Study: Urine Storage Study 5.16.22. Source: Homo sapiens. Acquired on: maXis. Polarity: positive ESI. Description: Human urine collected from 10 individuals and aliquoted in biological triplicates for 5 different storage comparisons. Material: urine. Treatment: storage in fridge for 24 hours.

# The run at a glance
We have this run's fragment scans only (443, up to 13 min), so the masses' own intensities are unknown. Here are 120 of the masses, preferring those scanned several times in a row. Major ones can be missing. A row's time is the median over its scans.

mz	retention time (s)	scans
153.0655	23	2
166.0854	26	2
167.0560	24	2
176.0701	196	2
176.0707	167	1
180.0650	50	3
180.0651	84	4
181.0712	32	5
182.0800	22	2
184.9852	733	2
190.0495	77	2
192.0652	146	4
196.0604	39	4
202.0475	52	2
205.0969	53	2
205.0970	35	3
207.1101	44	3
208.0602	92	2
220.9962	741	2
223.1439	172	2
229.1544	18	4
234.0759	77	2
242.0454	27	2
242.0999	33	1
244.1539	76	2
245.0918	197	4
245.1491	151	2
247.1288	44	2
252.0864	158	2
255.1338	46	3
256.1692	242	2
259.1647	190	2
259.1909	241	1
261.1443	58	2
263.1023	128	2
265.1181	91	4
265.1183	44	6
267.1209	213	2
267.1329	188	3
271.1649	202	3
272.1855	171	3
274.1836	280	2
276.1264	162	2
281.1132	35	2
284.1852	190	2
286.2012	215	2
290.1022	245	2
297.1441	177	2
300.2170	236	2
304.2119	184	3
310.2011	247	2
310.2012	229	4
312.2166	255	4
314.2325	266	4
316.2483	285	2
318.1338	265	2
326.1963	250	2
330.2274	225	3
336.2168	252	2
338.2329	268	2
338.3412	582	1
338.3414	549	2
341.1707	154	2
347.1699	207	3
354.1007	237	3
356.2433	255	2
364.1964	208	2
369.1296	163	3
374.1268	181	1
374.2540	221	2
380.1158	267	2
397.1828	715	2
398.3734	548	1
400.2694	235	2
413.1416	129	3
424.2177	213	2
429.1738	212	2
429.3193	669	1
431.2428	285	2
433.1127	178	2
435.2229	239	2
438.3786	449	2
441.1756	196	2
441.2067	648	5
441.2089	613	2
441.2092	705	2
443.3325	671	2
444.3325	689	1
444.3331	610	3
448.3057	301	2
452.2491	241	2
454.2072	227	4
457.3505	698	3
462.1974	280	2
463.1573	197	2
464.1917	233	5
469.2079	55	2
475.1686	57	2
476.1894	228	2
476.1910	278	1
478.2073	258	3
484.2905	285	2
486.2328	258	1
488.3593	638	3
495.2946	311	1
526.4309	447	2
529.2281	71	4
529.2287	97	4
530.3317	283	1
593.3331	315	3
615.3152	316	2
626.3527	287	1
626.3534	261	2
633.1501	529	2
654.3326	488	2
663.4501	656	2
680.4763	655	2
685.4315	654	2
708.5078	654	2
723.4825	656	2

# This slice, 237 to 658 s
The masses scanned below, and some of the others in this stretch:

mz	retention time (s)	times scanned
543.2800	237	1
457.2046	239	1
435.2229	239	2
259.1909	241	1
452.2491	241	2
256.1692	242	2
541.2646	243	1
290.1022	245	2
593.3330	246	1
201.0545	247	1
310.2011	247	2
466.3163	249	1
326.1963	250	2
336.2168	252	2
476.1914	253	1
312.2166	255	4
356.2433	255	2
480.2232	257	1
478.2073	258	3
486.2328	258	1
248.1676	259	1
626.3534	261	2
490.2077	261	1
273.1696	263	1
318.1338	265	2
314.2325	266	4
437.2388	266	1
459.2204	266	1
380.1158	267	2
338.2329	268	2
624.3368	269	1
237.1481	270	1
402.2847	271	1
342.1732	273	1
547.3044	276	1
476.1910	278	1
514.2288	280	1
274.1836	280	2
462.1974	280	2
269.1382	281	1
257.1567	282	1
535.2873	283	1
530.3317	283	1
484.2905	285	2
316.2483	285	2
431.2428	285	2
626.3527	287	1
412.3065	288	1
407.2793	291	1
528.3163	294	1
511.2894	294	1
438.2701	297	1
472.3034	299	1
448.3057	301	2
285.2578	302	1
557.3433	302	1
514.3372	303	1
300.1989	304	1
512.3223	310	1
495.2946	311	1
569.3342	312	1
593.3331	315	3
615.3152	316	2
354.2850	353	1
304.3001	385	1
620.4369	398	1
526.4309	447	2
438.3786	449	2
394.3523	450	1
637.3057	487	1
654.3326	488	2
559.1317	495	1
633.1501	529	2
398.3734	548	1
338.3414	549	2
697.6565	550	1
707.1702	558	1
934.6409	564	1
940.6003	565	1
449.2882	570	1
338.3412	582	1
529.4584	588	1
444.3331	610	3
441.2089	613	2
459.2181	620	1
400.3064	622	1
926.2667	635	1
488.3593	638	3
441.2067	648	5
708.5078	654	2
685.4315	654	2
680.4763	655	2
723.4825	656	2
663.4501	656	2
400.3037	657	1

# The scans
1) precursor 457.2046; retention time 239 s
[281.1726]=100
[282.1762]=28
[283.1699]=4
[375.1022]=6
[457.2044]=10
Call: Likely formula C20H34O10 ([M+Na]+, ion C20H34NaO10+). This ion alone may not settle the call.
Annotated peaks: 281.1726 = C14H26NaO4+ | 283.1699 = C19H23O2+ | 457.2044 = C20H34NaO10+ precursor

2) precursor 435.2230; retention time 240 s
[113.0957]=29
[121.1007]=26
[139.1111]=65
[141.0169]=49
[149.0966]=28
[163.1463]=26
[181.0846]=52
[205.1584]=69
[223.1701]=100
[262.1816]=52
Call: Comes out with scan 1, and the two masses fit one molecule, C20H34O10, as [M+Na]+ there and [M+H]+ here. So this ion is probably C20H35O10+.
Annotated peaks: 113.0957 = C7H13O+ | 121.1007 = C9H13+ | 139.1111 = C9H15O+ | 141.0169 = C6H5O4+ | 149.0966 = C10H13O+ | 181.0846 = C10H13O3+ | 205.1584 = C14H21O+ | 223.1701 = C14H23O2+

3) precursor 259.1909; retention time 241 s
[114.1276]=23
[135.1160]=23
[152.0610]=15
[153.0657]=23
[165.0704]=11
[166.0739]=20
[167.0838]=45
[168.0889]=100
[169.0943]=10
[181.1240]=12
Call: By mass alone: 114.1276 C7H16N+.

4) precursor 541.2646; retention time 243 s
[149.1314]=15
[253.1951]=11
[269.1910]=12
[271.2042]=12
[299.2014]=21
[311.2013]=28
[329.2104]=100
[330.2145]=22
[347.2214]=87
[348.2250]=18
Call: Tentatively CC12CCC(OC3OC(C(=O)O)C(O)C(O)C3O)CC1CCC1C2C(=O)CC2(C)C1CCC2(O)C(=O)CO or a related isomer (C27H40O11, [M+H]+). Likely class: Steroids and steroid derivatives.
Annotated peaks: 149.1314 = C11H17+ | 253.1951 = C19H25+ | 269.1910 = C19H25O+ | 271.2042 = C19H27O+ | 299.2014 = C20H27O2+ | 311.2013 = C21H27O2+ | 329.2104 = C21H29O3+ | 347.2214 = C21H31O4+
Structure candidates for C27H40O11 [M+H]+, most likely first: CC12CCC(OC3OC(C(=O)O)C(O)C(O)C3O)CC1CCC1C2C(=O)CC2(C)C1CCC2(O)C(=O)CO: 0.33 | CC12CCC(O)CC1CCC1C2C(=O)CC2(C)C1CCC2(O)C(=O)COC1OC(C(=O)O)C(O)C(O)C1O: 0.23 | not listed: 0.44

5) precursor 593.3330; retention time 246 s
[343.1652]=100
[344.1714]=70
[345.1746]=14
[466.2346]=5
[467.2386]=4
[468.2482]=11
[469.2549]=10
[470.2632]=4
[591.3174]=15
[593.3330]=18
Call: Likely formula C33H44N4O6 ([M+H]+, ion C33H45N4O6+). Likely class: Tetrapyrroles and derivatives.
Annotated peaks: 343.1652 = C19H23N2O4+ | 344.1714 = C19H24N2O4+• | 467.2386 = C28H35O6+ | 468.2482 = C26H34N3O5+ | 469.2549 = C28H37O6+ | 470.2632 = C26H36N3O5+ | 593.3330 = C33H45N4O6+ precursor
Structure candidates for C33H44N4O6 [M+H]+, most likely first: CCC1=C(C)C(=O)NC1CC1=NC(=Cc2[nH]c(CC3NC(=O)C(CC)C3C)c(C)c2CCC(=O)O)C(CCC(=O)O)=C1C (in silico): 0.12 | CCC=C(C)C(Cc1[nH]c(C=C2N=C(CC3NC(=O)C(C)=C3CC)C(C)=C2CCC(=O)O)c(CCC(=O)O)c1C)NC=O: 0.04 | not listed: 0.84

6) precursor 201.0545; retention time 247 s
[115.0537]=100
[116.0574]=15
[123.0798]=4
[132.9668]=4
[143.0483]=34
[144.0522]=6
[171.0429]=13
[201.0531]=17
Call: Composition C12H9O3+; not identified further. Likely class: Benzodioxoles.
Annotated peaks: 115.0537 = C9H7+ | 143.0483 = C10H7O+ | 171.0429 = C11H7O2+ | 201.0531 = C12H9O3+ precursor

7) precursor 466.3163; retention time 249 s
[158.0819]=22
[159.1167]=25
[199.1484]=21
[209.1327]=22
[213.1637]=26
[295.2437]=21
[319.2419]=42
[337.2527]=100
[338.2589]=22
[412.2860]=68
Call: C26H43NO6, [M+H]+: glycocholic acid or an isomer (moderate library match). C1C(O)CCC2(C)C1CC(O)C1C2CC(O)C2(C)C(C(C)CCC(=O)NCC(=O)O)CCC12 Ambiguous: glycohyocholic acid (CC(CCC(=O)NCC(=O)O)C1CCC2C3C(O)C(O)C4CC(O)CCC4(C)C3CCC12C) fits too. Belongs to Steroids and steroid derivatives.
Annotated peaks: 159.1167 = C12H15+ | 199.1484 = C15H19+ | 209.1327 = C16H17+ | 213.1637 = C16H21+ | 319.2419 = C24H31+ | 337.2527 = C24H33O+ | 412.2860 = C26H38NO3+

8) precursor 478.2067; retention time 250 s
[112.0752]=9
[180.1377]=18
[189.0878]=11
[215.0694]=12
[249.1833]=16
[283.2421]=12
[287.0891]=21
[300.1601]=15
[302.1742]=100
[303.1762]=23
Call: Likely formula C24H31NO9 ([M+H]+, ion C24H32NO9+).
Annotated peaks: 112.0752 = C6H10NO+ | 180.1377 = C11H18NO+ | 215.0694 = C13H11O3+ | 249.1833 = C16H25O2+ | 283.2421 = C21H31+ | 287.0891 = C16H15O5+ | 300.1601 = C18H22NO3+ | 302.1742 = C18H24NO3+

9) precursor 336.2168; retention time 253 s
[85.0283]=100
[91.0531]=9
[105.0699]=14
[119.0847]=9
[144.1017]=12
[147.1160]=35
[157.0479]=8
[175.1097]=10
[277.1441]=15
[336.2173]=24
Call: A weak lead: CAR 12:4, C19H29NO4, [M+H]+.
Annotated peaks: 85.0283 = C4H5O2+ | 91.0531 = C7H7+ | 105.0699 = C8H9+ | 119.0847 = C9H11+ | 144.1017 = C7H14NO2+ | 147.1160 = C11H15+ | 277.1441 = C16H21O4+ | 336.2173 = C19H30NO4+ precursor

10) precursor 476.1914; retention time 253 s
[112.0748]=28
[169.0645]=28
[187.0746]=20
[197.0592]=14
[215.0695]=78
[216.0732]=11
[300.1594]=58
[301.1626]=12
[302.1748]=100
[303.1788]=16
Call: Ion formula probably C24H30NO9+.
Annotated peaks: 112.0748 = C6H10NO+ | 169.0645 = C12H9O+ | 187.0746 = C12H11O2+ | 197.0592 = C13H9O2+ | 215.0695 = C13H11O3+ | 300.1594 = C18H22NO3+ | 302.1748 = C18H24NO3+

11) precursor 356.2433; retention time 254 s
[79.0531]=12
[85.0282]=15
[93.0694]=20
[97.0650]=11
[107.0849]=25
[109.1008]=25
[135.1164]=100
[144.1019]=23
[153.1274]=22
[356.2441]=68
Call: Likely formula C19H33NO5 ([M+H]+, ion C19H34NO5+).
Annotated peaks: 79.0531 = C6H7+ | 85.0282 = C4H5O2+ | 93.0694 = C7H9+ | 97.0650 = C6H9O+ | 107.0849 = C8H11+ | 109.1008 = C8H13+ | 135.1164 = C10H15+ | 144.1019 = C7H14NO2+ | 153.1274 = C10H17O+ | 356.2441 = C19H34NO5+ precursor

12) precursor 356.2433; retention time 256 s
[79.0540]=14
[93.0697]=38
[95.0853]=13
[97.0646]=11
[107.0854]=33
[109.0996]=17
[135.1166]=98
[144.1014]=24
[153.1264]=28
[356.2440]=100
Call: Likely formula C19H33NO5 ([M+H]+, ion C19H34NO5+).
Annotated peaks: 79.0540 = C6H7+ | 93.0697 = C7H9+ | 95.0853 = C7H11+ | 97.0646 = C6H9O+ | 107.0854 = C8H11+ | 135.1166 = C10H15+ | 144.1014 = C7H14NO2+ | 153.1264 = C10H17O+ | 356.2440 = C19H34NO5+ precursor

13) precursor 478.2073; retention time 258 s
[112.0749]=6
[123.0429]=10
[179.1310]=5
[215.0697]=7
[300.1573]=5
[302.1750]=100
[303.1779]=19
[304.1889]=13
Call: Ion formula probably C24H32NO9+.
Annotated peaks: 112.0749 = C6H10NO+ | 123.0429 = C7H7O2+ | 215.0697 = C13H11O3+ | 300.1573 = C18H22NO3+ | 302.1750 = C18H24NO3+ | 304.1889 = C18H26NO3+

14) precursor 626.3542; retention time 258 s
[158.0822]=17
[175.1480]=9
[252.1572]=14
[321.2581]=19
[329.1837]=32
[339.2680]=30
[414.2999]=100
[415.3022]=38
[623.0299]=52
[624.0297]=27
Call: Likely formula C32H51NO11 ([M+H]+, ion C32H52NO11+). Likely class: Steroids and steroid derivatives.
Annotated peaks: 175.1480 = C13H19+ | 252.1572 = C14H22NO3+ | 321.2581 = C24H33+ | 329.1837 = C16H27NO6+• | 339.2680 = C24H35O+ | 414.2999 = C26H40NO3+
Structure candidates for C32H51NO11 [M+H]+, most likely first: Glycochenodeoxycholic acid 3-glucuronide, CC(CCC(=O)NCC(=O)O)C1CCC2C3C(O)CC4CC(OC5OC(C(=O)O)C(O)C(O)C5O)CCC4(C)C3CCC12C: 0.18 | CC(CCC(=O)NCC(=O)O)C1CCC2C3CCC4CC(OC5OC(C(=O)O)C(O)C(O)C5O)CCC4(C)C3CC(O)C12C (in silico): 0.03 | not listed: 0.79

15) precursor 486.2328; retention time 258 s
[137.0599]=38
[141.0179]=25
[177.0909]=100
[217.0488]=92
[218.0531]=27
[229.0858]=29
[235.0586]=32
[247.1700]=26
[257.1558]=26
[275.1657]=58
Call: Composition C23H36NO10+; not identified further. A better scan would help confirm this.
Annotated peaks: 137.0599 = C8H9O2+ | 141.0179 = C6H5O4+ | 177.0909 = C11H13O2+ | 217.0488 = C12H9O4+ | 229.0858 = C14H13O3+ | 235.0586 = C12H11O5+ | 247.1700 = C16H23O2+ | 275.1657 = C20H21N+•

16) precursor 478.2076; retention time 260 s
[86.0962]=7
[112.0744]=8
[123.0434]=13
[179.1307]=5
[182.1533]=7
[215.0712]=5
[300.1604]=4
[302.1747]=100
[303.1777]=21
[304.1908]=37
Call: Ion formula probably C24H32NO9+.
Annotated peaks: 86.0962 = C5H12N+ | 112.0744 = C6H10NO+ | 123.0434 = C7H7O2+ | 182.1533 = C11H20NO+ | 215.0712 = C13H11O3+ | 300.1604 = C18H22NO3+ | 302.1747 = C18H24NO3+ | 304.1908 = C18H26NO3+

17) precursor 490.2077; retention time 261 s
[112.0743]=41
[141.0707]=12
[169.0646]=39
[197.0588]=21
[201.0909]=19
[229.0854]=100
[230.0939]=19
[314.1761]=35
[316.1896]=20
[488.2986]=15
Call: Likely formula C25H31NO9 ([M+H]+, ion C25H32NO9+).
Annotated peaks: 112.0743 = C6H10NO+ | 169.0646 = C12H9O+ | 197.0588 = C13H9O2+ | 201.0909 = C13H13O2+ | 229.0854 = C14H13O3+ | 230.0939 = C14H14O3+• | 314.1761 = C19H24NO3+ | 316.1896 = C19H26NO3+
Structure candidates for C25H31NO9 [M+H]+, most likely first: COc1cc(C=CC=CC=CC(=O)N2CCCCC2)ccc1OC1OC(C(=O)O)C(O)C(O)C1O (in silico): 0.15 | not listed: 0.85

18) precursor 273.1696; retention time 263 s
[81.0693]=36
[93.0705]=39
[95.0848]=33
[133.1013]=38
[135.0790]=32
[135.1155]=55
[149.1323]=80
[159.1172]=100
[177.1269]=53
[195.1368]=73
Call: A weak lead: FA 14:2;O3, C14H24O5, [M+H]+.
Annotated peaks: 81.0693 = C6H9+ | 93.0705 = C7H9+ | 95.0848 = C7H11+ | 133.1013 = C10H13+ | 135.0790 = C9H11O+ | 135.1155 = C10H15+ | 149.1323 = C11H17+ | 159.1172 = C12H15+ | 177.1269 = C12H17O+ | 195.1368 = C12H19O2+

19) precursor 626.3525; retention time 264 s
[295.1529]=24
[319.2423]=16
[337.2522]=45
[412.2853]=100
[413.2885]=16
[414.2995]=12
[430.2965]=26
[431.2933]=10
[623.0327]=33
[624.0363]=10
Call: Ion formula probably C32H52NO11+. Likely class: Steroids and steroid derivatives.
Annotated peaks: 295.1529 = C16H23O5+ | 319.2423 = C24H31+ | 337.2522 = C24H33O+ | 412.2853 = C26H38NO3+ | 414.2995 = C26H40NO3+ | 430.2965 = C26H40NO4+ | 431.2933 = C30H39O2+

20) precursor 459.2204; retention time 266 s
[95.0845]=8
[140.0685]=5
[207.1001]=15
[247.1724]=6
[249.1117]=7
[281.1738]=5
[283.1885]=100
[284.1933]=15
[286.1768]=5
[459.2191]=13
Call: Likely formula C20H36O10 ([M+Na]+, ion C20H36NaO10+).
Annotated peaks: 95.0845 = C7H11+ | 207.1001 = C12H15O3+ | 249.1117 = C14H17O4+ | 281.1738 = C16H25O4+ | 459.2191 = C20H36NaO10+ precursor

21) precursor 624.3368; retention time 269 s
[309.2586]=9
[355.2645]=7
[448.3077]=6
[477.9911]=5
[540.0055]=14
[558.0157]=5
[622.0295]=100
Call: Ion formula probably C32H50NO11+. A better scan would help confirm this. Much of the strong signal is not assigned to this ion.

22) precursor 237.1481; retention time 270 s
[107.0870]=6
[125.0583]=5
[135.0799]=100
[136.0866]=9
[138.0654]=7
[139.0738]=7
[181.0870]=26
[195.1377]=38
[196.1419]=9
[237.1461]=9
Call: Composition C14H21O3+; not identified further.
Annotated peaks: 125.0583 = C7H9O2+ | 135.0799 = C9H11O+ | 195.1377 = C12H19O2+ | 237.1461 = C14H21O3+ precursor

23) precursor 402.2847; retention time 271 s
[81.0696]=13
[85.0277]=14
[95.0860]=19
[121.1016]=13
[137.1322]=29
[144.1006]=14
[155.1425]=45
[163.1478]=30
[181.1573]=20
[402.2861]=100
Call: Likely formula C21H39NO6 ([M+H]+, ion C21H40NO6+).
Annotated peaks: 81.0696 = C6H9+ | 85.0277 = C4H5O2+ | 95.0860 = C7H11+ | 121.1016 = C9H13+ | 137.1322 = C10H17+ | 144.1006 = C7H14NO2+ | 155.1425 = C10H19O+ | 163.1478 = C12H19+ | 181.1573 = C12H21O+ | 402.2861 = C21H40NO6+ precursor

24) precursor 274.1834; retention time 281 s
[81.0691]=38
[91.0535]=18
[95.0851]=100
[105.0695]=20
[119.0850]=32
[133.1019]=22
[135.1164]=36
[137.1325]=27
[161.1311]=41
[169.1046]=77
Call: Ion formula probably C14H28NO2S+.
Annotated peaks: 81.0691 = C6H9+ | 91.0535 = C7H7+ | 95.0851 = C7H11+ | 105.0695 = C8H9+ | 119.0850 = C9H11+ | 135.1164 = C10H15+ | 137.1325 = C10H17+ | 161.1311 = C12H17+ | 169.1046 = C10H17S+

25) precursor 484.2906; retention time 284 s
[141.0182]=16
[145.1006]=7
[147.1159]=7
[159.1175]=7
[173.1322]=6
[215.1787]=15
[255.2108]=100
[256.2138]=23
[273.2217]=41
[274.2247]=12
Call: Likely Androsterone glucuronide, CC12CCC3C(CCC4CC(OC5OC(C(=O)O)C(O)C(O)C5O)CCC43C)C1CCC2=O or a close isomer (C25H38O8, [M+NH4]+). Likely class: Steroids and steroid derivatives.
Annotated peaks: 141.0182 = C6H5O4+ | 145.1006 = C11H13+ | 147.1159 = C11H15+ | 159.1175 = C12H15+ | 173.1322 = C13H17+ | 215.1787 = C16H23+ | 255.2108 = C19H27+ | 273.2217 = C19H29O+

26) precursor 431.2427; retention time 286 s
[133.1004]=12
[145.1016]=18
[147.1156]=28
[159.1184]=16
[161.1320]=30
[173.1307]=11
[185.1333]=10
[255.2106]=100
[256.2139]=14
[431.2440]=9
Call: Appears at about the same time as scan 25, and the two masses fit one molecule, C25H38O8, as [M+NH4]+ there and [M+H-2H2O]+ here. Likely Androsterone glucuronide, CC12CCC3C(CCC4CC(OC5OC(C(=O)O)C(O)C(O)C5O)CCC43C)C1CCC2=O or a close isomer (C25H38O8, [M+H-2H2O]+). Likely class: Steroids and steroid derivatives.
Annotated peaks: 133.1004 = C10H13+ | 145.1016 = C11H13+ | 147.1156 = C11H15+ | 161.1320 = C12H17+ | 185.1333 = C14H17+ | 255.2106 = C19H27+ | 431.2440 = C25H35O6+ precursor

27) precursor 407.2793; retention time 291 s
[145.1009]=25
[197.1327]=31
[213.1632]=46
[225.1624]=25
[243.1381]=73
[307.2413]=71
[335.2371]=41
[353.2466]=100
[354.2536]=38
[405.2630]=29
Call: Composition C24H39O5+; not identified further. Likely class: Steroids and steroid derivatives.
Annotated peaks: 145.1009 = C11H13+ | 197.1327 = C15H17+ | 213.1632 = C16H21+ | 307.2413 = C23H31+ | 335.2371 = C24H31O+ | 353.2466 = C24H33O2+ | 354.2536 = C24H34O2+•

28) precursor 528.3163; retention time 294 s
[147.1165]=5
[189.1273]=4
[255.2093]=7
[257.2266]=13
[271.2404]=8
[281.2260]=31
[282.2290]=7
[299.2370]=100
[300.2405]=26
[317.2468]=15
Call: Likely formula C27H42O9 ([M+NH4]+, ion C27H46NO9+). Likely class: Steroids and steroid derivatives.
Annotated peaks: 147.1165 = C11H15+ | 189.1273 = C13H17O+ | 255.2093 = C19H27+ | 257.2266 = C19H29+ | 271.2404 = C20H31+ | 281.2260 = C21H29+ | 299.2370 = C21H31O+ | 317.2468 = C21H33O2+

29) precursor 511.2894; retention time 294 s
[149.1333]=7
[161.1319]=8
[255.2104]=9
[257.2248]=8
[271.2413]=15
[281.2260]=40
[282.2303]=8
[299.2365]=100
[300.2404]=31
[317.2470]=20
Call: Comes out with scan 28, and together they fit one molecule, C27H42O9, as [M+NH4]+ there and [M+H]+ here. Tentatively 17alpha-hydroxypregnanolone glucuronide, CC(=O)C1(O)CCC2C3CCC4CC(OC5OC(C(=O)O)C(O)C(O)C5O)CCC4(C)C3CCC21C or a related isomer (C27H42O9, [M+H]+). Likely class: Steroids and steroid derivatives.
Annotated peaks: 161.1319 = C12H17+ | 255.2104 = C19H27+ | 257.2248 = C19H29+ | 271.2413 = C20H31+ | 281.2260 = C21H29+ | 299.2365 = C21H31O+ | 317.2470 = C21H33O2+
Structure candidates for C27H42O9 [M+H]+, most likely first: 17alpha-hydroxypregnanolone glucuronide, CC(=O)C1(O)CCC2C3CCC4CC(OC5OC(C(=O)O)C(O)C(O)C5O)CCC4(C)C3CCC21C: 0.41 | CC12CCC(O)CC1CCC1C2CCC2(C)C(C(=O)COC3OC(C(=O)O)C(O)C(O)C3O)CCC12: 0.06 | not listed: 0.53

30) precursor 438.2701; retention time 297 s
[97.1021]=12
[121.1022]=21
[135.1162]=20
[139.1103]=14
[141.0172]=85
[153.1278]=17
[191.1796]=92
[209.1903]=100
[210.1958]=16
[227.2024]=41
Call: Likely formula C20H36O9 ([M+NH4]+, ion C20H40NO9+). Likely class: Fatty Acyls.
Annotated peaks: 135.1162 = C10H15+ | 139.1103 = C9H15O+ | 141.0172 = C6H5O4+ | 153.1278 = C10H17O+ | 191.1796 = C14H23+ | 209.1903 = C14H25O+

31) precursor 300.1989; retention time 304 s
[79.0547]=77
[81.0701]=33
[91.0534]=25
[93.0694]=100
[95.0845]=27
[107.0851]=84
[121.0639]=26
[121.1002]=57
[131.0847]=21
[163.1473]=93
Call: Composition C16H30NO2S+; not identified further.
Annotated peaks: 79.0547 = C6H7+ | 81.0701 = C6H9+ | 91.0534 = C7H7+ | 93.0694 = C7H9+ | 95.0845 = C7H11+ | 107.0851 = C8H11+ | 121.0639 = C8H9O+ | 121.1002 = C9H13+ | 131.0847 = C10H11+ | 163.1473 = C12H19+

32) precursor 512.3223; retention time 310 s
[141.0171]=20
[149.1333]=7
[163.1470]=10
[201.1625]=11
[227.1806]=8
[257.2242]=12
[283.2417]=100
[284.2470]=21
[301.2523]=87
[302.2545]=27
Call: Likely formula C27H42O8 ([M+NH4]+, ion C27H46NO8+). Likely class: Steroids and steroid derivatives.
Annotated peaks: 141.0171 = C6H5O4+ | 163.1470 = C12H19+ | 201.1625 = C15H21+ | 257.2242 = C19H29+ | 283.2417 = C21H31+ | 301.2523 = C21H33O+
Structure candidates for C27H42O8 [M+NH4]+, most likely first: CC(=O)C1CCC2C3CCC4CC(OC5OC(C(=O)O)C(O)C(O)C5O)CCC4(C)C3CCC12C (in silico): 0.19 | not listed: 0.81

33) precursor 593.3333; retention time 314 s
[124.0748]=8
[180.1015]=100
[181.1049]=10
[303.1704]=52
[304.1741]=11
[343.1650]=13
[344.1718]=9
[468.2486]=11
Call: Tentatively Urobilinogen, CCC1=C(C)C(Cc2[nH]c(Cc3[nH]c(CC4NC(=O)C(C)=C4CC)c(C)c3CCC(=O)O)c(CCC(=O)O)c2C)NC1=O (C33H44N4O6, [M+H]+). Likely class: Tetrapyrroles and derivatives.
Annotated peaks: 124.0748 = C7H10NO+ | 180.1015 = C10H14NO2+ | 303.1704 = C17H23N2O3+ | 343.1650 = C19H23N2O4+ | 468.2486 = C26H34N3O5+
Structure candidates for C33H44N4O6 [M+H]+, most likely first: Urobilinogen, CCC1=C(C)C(Cc2[nH]c(Cc3[nH]c(CC4NC(=O)C(C)=C4CC)c(C)c3CCC(=O)O)c(CCC(=O)O)c2C)NC1=O: 0.69 | CCC1=C(C)C(Cc2[nH]c(Cc3[nH]c(CC4NC(=O)C(CC)=C4C)c(C)c3CCC(=O)O)c(CCC(=O)O)c2C)NC1=O: 0.06 | not listed: 0.25

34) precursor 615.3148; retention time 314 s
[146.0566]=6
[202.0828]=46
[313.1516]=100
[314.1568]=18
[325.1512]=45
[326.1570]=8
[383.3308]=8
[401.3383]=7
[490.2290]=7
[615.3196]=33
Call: Appears at about the same time as scan 33, and the two masses fit one molecule, C33H44N4O6, as [M+H]+ there and [M+Na]+ here. [M+Na]+ of C33H44N4O6, probably Urobilinogen, CCC1=C(C)C(Cc2[nH]c(Cc3[nH]c(CC4NC(=O)C(C)=C4CC)c(C)c3CCC(=O)O)c(CCC(=O)O)c2C)NC1=O. Likely class: Tetrapyrroles and derivatives.
Structure candidates for C33H44N4O6 [M+Na]+, most likely first: Urobilinogen, CCC1=C(C)C(Cc2[nH]c(Cc3[nH]c(CC4NC(=O)C(C)=C4CC)c(C)c3CCC(=O)O)c(CCC(=O)O)c2C)NC1=O: 0.72 | CCC1=C(C)C(Cc2[nH]c(Cc3[nH]c(CC4NC(=O)C(CC)=C4C)c(C)c3CCC(=O)O)c(CCC(=O)O)c2C)NC1=O: 0.08 | not listed: 0.20

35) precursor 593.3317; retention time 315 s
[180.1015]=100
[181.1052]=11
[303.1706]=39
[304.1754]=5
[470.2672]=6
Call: Comes out with scan 34, and the two masses fit one molecule, C33H44N4O6, as [M+Na]+ there and [M+H]+ here. Tentatively Urobilinogen, CCC1=C(C)C(Cc2[nH]c(Cc3[nH]c(CC4NC(=O)C(C)=C4CC)c(C)c3CCC(=O)O)c(CCC(=O)O)c2C)NC1=O (C33H44N4O6, [M+H]+). Likely class: Tetrapyrroles and derivatives.
Annotated peaks: 180.1015 = C10H14NO2+ | 303.1706 = C17H23N2O3+ | 470.2672 = C31H36NO3+
Structure candidates for C33H44N4O6 [M+H]+, most likely first: Urobilinogen, CCC1=C(C)C(Cc2[nH]c(Cc3[nH]c(CC4NC(=O)C(C)=C4CC)c(C)c3CCC(=O)O)c(CCC(=O)O)c2C)NC1=O: 0.65 | CCC1=C(C)C(Cc2[nH]c(Cc3[nH]c(CC4NC(=O)C(CC)=C4C)c(C)c3CCC(=O)O)c(CCC(=O)O)c2C)NC1=O: 0.06 | not listed: 0.29

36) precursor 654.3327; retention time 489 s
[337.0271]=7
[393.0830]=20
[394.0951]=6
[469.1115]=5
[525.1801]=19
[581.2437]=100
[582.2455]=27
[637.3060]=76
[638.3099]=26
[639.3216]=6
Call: Mass differences fit NH3 to 637.3060.

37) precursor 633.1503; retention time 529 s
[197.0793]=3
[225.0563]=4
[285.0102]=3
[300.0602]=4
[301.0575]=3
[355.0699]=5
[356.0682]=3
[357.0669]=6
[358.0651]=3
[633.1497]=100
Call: Reads as siloxane background ion. A better scan would help confirm this.

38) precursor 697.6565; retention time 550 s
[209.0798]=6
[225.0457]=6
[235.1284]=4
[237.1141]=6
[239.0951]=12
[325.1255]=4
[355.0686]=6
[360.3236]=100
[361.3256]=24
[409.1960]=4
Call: Composition C44H86N2NaO2+; not identified further.

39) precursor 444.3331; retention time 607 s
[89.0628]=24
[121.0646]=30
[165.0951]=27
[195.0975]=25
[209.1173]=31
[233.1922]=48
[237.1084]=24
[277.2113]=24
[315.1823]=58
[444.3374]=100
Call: Composition C24H46NO6+; not identified further. A better scan would help confirm this.

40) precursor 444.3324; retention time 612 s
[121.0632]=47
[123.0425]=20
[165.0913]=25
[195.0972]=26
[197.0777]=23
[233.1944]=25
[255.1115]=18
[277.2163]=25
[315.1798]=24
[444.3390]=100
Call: Ion formula probably C24H46NO6+. A better scan would help confirm this.

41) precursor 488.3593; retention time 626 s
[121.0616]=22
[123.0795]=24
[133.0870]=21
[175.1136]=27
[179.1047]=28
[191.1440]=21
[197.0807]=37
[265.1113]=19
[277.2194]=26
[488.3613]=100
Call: Ion formula probably C26H50NO7+. A better scan would help confirm this.

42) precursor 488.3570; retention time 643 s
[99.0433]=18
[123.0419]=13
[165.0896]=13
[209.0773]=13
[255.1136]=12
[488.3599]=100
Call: Ion formula probably C26H50NO7+. A better scan would help confirm this.

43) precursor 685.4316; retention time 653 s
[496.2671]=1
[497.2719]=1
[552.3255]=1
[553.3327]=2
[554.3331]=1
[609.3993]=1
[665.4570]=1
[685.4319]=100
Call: Ion formula probably C42H63NaO4P+. This ion alone may not settle the call.

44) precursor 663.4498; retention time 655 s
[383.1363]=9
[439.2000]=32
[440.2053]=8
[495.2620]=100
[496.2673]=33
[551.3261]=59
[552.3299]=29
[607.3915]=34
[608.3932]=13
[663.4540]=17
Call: Composition C42H64O4P+; not identified further. Likely class: Organic phosphoric acids and derivatives.
Annotated peaks: 439.2000 = C26H32O4P+ | 495.2620 = C30H40O4P+ | 551.3261 = C34H48O4P+ | 607.3915 = C38H56O4P+ | 663.4540 = C42H64O4P+ precursor

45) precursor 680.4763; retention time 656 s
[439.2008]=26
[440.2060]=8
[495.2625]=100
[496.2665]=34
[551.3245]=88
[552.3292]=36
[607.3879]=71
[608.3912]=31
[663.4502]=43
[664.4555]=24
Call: [M+NH4]+ of C42H63O4P, probably Tris(2,4-di-tert-butylphenyl)phosphate, CC(C)(C)c1ccc(OP(=O)(Oc2ccc(C(C)(C)C)cc2C(C)(C)C)Oc2ccc(C(C)(C)C)cc2C(C)(C)C)c(C(C)(C)C)c1. Likely class: Organic phosphoric acids and derivatives.
Annotated peaks: 439.2008 = C26H32O4P+ | 495.2625 = C30H40O4P+ | 551.3245 = C34H48O4P+ | 607.3879 = C38H56O4P+ | 663.4502 = C42H64O4P+ | 664.4555 = C42H65O4P+•
Structure candidates for C42H63O4P [M+NH4]+, most likely first: Tris(2,4-di-tert-butylphenyl)phosphate, CC(C)(C)c1ccc(OP(=O)(Oc2ccc(C(C)(C)C)cc2C(C)(C)C)Oc2ccc(C(C)(C)C)cc2C(C)(C)C)c(C(C)(C)C)c1: 0.80 | not listed: 0.20

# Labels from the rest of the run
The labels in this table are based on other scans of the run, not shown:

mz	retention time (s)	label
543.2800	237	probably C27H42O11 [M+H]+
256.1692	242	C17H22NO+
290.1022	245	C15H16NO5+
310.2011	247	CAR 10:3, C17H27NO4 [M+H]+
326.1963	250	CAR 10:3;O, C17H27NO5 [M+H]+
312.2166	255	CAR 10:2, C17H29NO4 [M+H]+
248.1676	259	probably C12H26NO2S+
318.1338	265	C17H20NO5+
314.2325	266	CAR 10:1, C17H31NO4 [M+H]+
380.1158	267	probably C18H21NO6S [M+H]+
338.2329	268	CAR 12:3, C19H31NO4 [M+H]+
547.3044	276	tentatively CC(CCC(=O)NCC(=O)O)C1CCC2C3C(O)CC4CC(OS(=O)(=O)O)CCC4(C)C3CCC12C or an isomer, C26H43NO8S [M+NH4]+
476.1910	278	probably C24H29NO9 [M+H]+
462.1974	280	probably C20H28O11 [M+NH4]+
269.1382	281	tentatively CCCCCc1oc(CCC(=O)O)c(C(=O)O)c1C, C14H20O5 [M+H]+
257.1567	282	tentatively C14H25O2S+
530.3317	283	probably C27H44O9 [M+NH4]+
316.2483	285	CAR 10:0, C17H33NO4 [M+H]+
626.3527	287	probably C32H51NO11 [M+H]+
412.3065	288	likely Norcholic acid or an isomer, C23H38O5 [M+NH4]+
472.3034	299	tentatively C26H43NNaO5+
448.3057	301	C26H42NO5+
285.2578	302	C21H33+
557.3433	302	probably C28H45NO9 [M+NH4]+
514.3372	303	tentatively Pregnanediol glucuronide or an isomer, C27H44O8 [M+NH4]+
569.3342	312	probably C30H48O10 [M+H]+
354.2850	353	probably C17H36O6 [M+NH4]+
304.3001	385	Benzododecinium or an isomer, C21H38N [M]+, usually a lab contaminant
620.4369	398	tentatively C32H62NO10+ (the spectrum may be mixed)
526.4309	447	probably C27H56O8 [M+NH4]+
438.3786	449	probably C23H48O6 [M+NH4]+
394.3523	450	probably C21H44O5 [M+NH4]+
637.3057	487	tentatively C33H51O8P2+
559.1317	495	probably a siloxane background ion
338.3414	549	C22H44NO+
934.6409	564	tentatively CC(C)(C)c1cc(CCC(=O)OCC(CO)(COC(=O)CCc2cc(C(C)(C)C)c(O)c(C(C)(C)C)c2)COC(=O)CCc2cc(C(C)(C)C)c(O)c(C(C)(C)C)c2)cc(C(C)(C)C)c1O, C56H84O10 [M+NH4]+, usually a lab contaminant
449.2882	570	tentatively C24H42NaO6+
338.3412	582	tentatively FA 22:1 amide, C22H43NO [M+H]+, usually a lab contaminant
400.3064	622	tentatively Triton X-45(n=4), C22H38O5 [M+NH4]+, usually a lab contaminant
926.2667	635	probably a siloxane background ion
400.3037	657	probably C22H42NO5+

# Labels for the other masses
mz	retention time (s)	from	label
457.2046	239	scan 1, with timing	probably [M+Na]+ of the molecule that gives 435.2229 (C20H34O10)
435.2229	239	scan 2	probably C20H34O10 [M+H]+
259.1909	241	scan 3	unassigned
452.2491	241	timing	probably [M+NH4]+ of the molecule that gives 435.2229 (C20H34O10)
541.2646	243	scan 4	tentatively CC12CCC(OC3OC(C(=O)O)C(O)C(O)C3O)CC1CCC1C2C(=O)CC2(C)C1CCC2(O)C(=O)CO or an isomer, C27H40O11 [M+H]+
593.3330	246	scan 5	probably C33H44N4O6 [M+H]+
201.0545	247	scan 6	C12H9O3+
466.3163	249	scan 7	tentatively glycocholic acid or an isomer, C26H43NO6 [M+H]+
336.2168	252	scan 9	tentatively CAR 12:4, C19H29NO4 [M+H]+
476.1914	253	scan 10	tentatively C24H30NO9+
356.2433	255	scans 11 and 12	probably C19H33NO5 [M+H]+
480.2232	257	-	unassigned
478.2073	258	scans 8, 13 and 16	probably C24H31NO9 [M+H]+
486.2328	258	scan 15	probably C23H36NO10+
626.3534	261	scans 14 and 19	probably C32H51NO11 [M+H]+
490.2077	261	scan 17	probably C25H31NO9 [M+H]+
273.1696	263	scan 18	tentatively FA 14:2;O3, C14H24O5 [M+H]+
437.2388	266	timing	probably [M+H]+ of the molecule that gives 459.2204 (C20H36O10)
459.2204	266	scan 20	probably C20H36O10 [M+Na]+
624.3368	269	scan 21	tentatively C32H50NO11+ (the spectrum may be mixed)
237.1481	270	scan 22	C14H21O3+
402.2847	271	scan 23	probably C21H39NO6 [M+H]+
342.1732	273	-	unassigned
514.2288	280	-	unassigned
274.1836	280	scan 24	tentatively C14H28NO2S+
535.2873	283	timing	probably [M+Na]+ of the molecule that gives 530.3317 (C27H44O9)
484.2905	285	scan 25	likely Androsterone glucuronide or an isomer, C25H38O8 [M+NH4]+
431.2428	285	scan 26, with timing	probably [M+H-2H2O]+ of the molecule that gives 484.2905 (likely Androsterone glucuronide or an isomer)
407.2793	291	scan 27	C24H39O5+
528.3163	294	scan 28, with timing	probably [M+NH4]+ of the molecule that gives 511.2894 (tentatively 17alpha-hydroxypregnanolone glucuronide or an isomer)
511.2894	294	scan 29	tentatively 17alpha-hydroxypregnanolone glucuronide or an isomer, C27H42O9 [M+H]+
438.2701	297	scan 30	probably C20H36O9 [M+NH4]+
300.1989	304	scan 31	C16H30NO2S+
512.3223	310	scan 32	probably C27H42O8 [M+NH4]+
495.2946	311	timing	probably [M+H]+ of the molecule that gives 512.3223 (C27H42O8)
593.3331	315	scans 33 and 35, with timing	probably [M+H]+ of the molecule that gives 615.3152 (likely Urobilinogen)
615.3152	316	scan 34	likely Urobilinogen, C33H44N4O6 [M+Na]+
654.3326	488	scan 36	unassigned
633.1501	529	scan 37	probably a siloxane background ion
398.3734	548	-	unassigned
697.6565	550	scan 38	C44H86N2NaO2+
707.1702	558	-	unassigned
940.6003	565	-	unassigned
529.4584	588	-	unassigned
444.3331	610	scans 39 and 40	probably C24H46NO6+
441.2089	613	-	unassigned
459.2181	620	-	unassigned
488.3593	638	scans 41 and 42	tentatively C26H50NO7+
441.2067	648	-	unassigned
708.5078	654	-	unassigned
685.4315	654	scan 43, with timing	probably [M+Na]+ of the molecule that gives 680.4763 (likely Tris(2,4-di-tert-butylphenyl)phosphate), usually a lab contaminant
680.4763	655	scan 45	likely Tris(2,4-di-tert-butylphenyl)phosphate, C42H63O4P [M+NH4]+, usually a lab contaminant
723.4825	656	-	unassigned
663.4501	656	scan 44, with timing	probably [M+H]+ of the molecule that gives 680.4763 (likely Tris(2,4-di-tert-butylphenyl)phosphate), usually a lab contaminant

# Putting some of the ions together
- At 239 s, 3 masses probably come from one molecule, C20H34O10: 435.2229 [M+H]+, 457.2046 [M+Na]+ and 452.2491 [M+NH4]+.
- At 266 s, 2 masses probably come from one molecule, C20H36O10: 459.2204 [M+Na]+ and 437.2388 [M+H]+.
- At 283 s, 2 masses probably come from one molecule, C27H44O9: 530.3317 [M+NH4]+ and 535.2873 [M+Na]+.
- At 285 s, 2 masses probably come from one molecule, likely Androsterone glucuronide or an isomer (C25H38O8): 484.2905 [M+NH4]+ and 431.2428 [M+H-2H2O]+.
- At 294 s, 2 masses probably come from one molecule, tentatively 17alpha-hydroxypregnanolone glucuronide or an isomer (C27H42O9): 511.2894 [M+H]+ and 528.3163 [M+NH4]+.
- At 310 s, 2 masses probably come from one molecule, C27H42O8: 512.3223 [M+NH4]+ and 495.2946 [M+H]+.
- At 316 s, 2 masses probably come from one molecule, likely Urobilinogen (C33H44N4O6): 615.3152 [M+Na]+ and 593.3331 [M+H]+.
- At 655 s, 3 masses probably come from one molecule, likely Tris(2,4-di-tert-butylphenyl)phosphate (C42H63O4P), usually a lab contaminant: 680.4763 [M+NH4]+, 663.4501 [M+H]+ and 685.4315 [M+Na]+.